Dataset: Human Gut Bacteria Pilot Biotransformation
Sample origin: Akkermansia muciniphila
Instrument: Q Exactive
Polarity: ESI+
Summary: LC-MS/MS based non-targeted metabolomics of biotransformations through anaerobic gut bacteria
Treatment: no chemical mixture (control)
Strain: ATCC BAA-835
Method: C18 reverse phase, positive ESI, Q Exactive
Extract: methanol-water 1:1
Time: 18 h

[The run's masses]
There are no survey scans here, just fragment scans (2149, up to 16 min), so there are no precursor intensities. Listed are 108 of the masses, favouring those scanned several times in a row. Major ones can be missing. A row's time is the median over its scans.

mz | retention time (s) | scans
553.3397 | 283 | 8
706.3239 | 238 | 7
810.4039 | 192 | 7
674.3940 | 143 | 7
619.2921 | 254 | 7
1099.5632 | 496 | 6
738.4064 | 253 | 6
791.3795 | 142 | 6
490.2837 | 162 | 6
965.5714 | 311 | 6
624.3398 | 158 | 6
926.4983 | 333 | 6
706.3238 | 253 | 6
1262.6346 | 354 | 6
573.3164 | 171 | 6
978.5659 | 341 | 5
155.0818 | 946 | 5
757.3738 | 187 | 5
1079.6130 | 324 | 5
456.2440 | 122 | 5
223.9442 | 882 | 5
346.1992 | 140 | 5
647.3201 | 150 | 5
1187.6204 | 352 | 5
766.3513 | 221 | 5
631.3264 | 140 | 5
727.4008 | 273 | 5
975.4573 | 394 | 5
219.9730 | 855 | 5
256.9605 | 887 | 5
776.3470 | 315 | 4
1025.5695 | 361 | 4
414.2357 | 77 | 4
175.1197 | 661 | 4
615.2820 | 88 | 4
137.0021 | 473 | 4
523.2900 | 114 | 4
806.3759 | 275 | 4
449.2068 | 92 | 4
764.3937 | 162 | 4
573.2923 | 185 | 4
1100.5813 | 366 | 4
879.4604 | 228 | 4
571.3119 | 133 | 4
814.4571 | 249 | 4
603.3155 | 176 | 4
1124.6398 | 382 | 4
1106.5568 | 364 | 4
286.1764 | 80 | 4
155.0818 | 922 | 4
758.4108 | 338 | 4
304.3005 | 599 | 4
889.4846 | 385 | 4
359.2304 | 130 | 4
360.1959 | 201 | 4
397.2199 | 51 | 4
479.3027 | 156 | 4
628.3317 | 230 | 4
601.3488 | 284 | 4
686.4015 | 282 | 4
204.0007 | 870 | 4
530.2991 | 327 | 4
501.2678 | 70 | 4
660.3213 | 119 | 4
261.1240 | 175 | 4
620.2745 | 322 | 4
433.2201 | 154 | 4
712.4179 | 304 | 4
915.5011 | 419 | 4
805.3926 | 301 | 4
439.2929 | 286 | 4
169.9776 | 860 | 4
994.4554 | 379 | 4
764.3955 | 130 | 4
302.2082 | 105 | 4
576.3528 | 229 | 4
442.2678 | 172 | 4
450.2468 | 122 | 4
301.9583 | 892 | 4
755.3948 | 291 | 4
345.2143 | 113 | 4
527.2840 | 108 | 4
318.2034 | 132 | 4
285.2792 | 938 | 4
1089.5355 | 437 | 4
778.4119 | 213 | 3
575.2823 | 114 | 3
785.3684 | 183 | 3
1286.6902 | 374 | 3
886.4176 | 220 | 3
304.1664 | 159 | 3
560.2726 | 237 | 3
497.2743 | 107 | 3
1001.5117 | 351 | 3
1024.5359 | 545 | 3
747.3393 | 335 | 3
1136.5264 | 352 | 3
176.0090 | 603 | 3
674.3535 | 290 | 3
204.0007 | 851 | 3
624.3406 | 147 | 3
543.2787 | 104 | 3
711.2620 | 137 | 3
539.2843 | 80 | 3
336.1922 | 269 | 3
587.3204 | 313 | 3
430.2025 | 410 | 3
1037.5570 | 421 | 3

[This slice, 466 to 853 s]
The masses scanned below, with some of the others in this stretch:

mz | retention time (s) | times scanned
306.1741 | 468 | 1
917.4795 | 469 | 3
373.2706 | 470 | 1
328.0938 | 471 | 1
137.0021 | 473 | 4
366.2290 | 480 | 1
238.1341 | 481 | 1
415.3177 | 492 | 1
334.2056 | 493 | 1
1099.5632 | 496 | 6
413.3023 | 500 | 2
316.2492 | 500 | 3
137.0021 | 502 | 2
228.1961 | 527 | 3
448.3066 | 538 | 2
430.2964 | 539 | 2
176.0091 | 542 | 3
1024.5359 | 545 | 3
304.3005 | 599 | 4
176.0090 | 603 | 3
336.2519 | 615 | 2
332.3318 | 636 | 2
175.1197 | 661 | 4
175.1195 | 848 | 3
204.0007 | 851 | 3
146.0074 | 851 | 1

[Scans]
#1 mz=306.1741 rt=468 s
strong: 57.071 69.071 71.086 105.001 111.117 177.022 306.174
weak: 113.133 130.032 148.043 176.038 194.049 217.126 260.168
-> Composition C14H28NO4S+; not identified further. Likely class: Carboxylic acids and derivatives.
Fragment ions:
m/z 306.174 precursor
m/z 260.168 C13H26NO2S+ loss of CH2O2
m/z 217.126 C11H21O2S+ loss of C3H7NO2
m/z 194.049 C6H12NO4S+
m/z 177.022 C6H9O4S+
m/z 176.038 C6H10NO3S+
m/z 148.043 C5H10NO2S+
m/z 130.032 C5H8NOS+
m/z 113.133 C8H17+
m/z 111.117 C8H15+
m/z 105.001 C3H5O2S+
m/z 71.086 C5H11+
m/z 69.071 C5H9+
m/z 57.071 C4H9+

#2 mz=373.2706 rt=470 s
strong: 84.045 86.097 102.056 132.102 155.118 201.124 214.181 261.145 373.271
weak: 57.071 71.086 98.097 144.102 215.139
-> Ion C19H37N2O5+, likely [M+H]+ of C19H36N2O5; structure open. Likely class: Carboxylic acids and derivatives.
Fragment ions:
m/z 373.271 precursor
m/z 261.145 C11H21N2O5+
m/z 215.139 C10H19N2O3+
m/z 214.181 C12H24NO2+
m/z 201.124 C9H17N2O3+
m/z 155.118 C8H15N2O+
m/z 144.102 C7H14NO2+
m/z 132.102 C6H14NO2+
m/z 102.056 C4H8NO2+
m/z 98.097 C6H12N+
m/z 86.097 C5H12N+
m/z 84.045 C4H6NO+
m/z 71.086 C5H11+
m/z 57.071 C4H9+

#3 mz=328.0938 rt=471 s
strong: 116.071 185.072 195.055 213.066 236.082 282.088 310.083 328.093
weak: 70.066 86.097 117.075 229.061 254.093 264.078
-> Ion C16H14N3O5+, likely [M+H]+ of C16H13N3O5; structure open.
Fragment ions:
m/z 328.093 precursor
m/z 310.083 C16H12N3O4+ loss of H2O
m/z 282.088 C15H12N3O3+ loss of CH2O2
m/z 264.078 C15H10N3O2+ loss of CH2O2 + H2O
m/z 254.093 C14H12N3O2+ loss of C2H2O3
m/z 236.082 C14H10N3O+ loss of C2H4O4
m/z 229.061 C12H9N2O3+ loss of C4H5NO2
m/z 213.066 C12H9N2O2+
m/z 195.055 C12H7N2O+
m/z 185.072 C11H9N2O+
m/z 70.066 C4H8N+

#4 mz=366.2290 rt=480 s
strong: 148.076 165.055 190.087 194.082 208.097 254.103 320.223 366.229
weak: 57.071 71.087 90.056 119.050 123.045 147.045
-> Ion C20H32NO5+, likely [M+H]+ of C20H31NO5; structure open. Likely class: Carboxylic acids and derivatives.
Fragment ions:
m/z 366.229 precursor
m/z 320.223 C19H30NO3+ loss of CH2O2
m/z 254.103 C12H16NO5+
m/z 208.097 C11H14NO3+
m/z 194.082 C10H12NO3+
m/z 190.087 C11H12NO2+
m/z 165.055 C9H9O3+
m/z 148.076 C9H10NO+
m/z 147.045 C9H7O2+
m/z 123.045 C7H7O2+
m/z 119.050 C8H7O+
m/z 90.056 C3H8NO2+
m/z 71.087 C5H11+
m/z 57.071 C4H9+

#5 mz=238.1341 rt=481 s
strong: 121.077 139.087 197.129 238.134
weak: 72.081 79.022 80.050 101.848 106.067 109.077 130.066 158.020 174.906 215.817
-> Ion formula probably C15H16N3+. This spectrum alone may not be enough to confirm it.
Fragment ions:
m/z 238.134 precursor
m/z 130.066 C9H8N+
m/z 121.077 C7H9N2+
m/z 109.077 C6H9N2+
m/z 80.050 C5H6N+
m/z 72.081 C4H10N+

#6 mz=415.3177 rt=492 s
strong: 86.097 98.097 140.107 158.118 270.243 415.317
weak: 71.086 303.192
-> Ion C22H43N2O5+, likely [M+H]+ of C22H42N2O5; structure open. Likely class: Carboxylic acids and derivatives.
Fragment ions:
m/z 415.317 precursor
m/z 303.192 C14H27N2O5+
m/z 270.243 C16H32NO2+
m/z 158.118 C8H16NO2+
m/z 140.107 C8H14NO+
m/z 98.097 C6H12N+
m/z 86.097 C5H12N+

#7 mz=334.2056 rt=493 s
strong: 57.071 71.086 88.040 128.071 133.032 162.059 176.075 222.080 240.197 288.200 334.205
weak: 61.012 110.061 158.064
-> Ion C16H32NO4S+, likely [M+H]+ of C16H31NO4S; structure open. Likely class: Carboxylic acids and derivatives.
Fragment ions:
m/z 334.205 precursor
m/z 288.200 C15H30NO2S+ loss of CH2O2
m/z 240.197 C14H26NO2+ loss of C2H6O2S
m/z 222.080 C8H16NO4S+
m/z 176.075 C7H14NO2S+
m/z 162.059 C6H12NO2S+
m/z 158.064 C7H12NOS+
m/z 133.032 C5H9O2S+
m/z 128.071 C6H10NO2+
m/z 110.061 C6H8NO+
m/z 88.040 C3H6NO2+
m/z 71.086 C5H11+
m/z 61.012 C2H5S+
m/z 57.071 C4H9+

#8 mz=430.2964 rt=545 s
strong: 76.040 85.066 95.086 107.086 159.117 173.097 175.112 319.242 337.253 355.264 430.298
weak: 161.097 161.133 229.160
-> Composition C26H40NO4+; not identified further. Likely class: Steroids and steroid derivatives.
Fragment ions:
m/z 430.298 precursor
m/z 355.264 C24H35O2+ loss of C2H5NO2
m/z 337.253 C24H33O+ loss of C2H7NO3
m/z 319.242 C24H31+
m/z 229.160 C16H21O+
m/z 175.112 C12H15O+
m/z 173.097 C12H13O+
m/z 161.133 C12H17+
m/z 161.097 C11H13O+
m/z 159.117 C12H15+
m/z 107.086 C8H11+
m/z 95.086 C7H11+
m/z 85.066 C5H9O+
m/z 76.040 C2H6NO2+

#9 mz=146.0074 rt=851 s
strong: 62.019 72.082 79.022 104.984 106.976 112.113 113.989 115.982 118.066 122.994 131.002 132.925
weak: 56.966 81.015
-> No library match. No confident formula.

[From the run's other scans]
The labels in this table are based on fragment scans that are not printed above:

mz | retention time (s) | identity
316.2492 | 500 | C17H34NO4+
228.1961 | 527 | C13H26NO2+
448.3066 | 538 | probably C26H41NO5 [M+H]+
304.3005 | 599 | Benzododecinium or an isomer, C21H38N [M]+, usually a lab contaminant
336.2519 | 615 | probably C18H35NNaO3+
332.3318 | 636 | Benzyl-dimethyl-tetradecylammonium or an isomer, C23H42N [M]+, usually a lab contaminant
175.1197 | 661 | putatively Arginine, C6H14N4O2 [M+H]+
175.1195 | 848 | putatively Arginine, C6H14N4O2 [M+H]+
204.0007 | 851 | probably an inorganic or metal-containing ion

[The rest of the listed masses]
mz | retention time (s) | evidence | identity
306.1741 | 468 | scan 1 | C14H28NO4S+
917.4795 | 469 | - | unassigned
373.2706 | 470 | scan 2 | probably C19H36N2O5 [M+H]+
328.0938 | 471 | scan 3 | probably C16H13N3O5 [M+H]+
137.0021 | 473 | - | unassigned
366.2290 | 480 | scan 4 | probably C20H31NO5 [M+H]+
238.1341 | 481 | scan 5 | tentatively C15H16N3+
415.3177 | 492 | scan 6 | probably C22H42N2O5 [M+H]+
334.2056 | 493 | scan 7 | probably C16H31NO4S [M+H]+
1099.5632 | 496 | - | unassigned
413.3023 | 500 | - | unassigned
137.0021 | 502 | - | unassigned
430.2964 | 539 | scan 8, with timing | probably [M+H-H2O]+ of the molecule that gives 448.3066 (C26H41NO5)
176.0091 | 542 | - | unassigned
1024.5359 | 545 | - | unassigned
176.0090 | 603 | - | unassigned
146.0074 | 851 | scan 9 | unassigned

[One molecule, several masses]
- At 538 s, 2 masses probably come from one molecule, C26H41NO5: 448.3066 [M+H]+ and 430.2964 [M+H-H2O]+.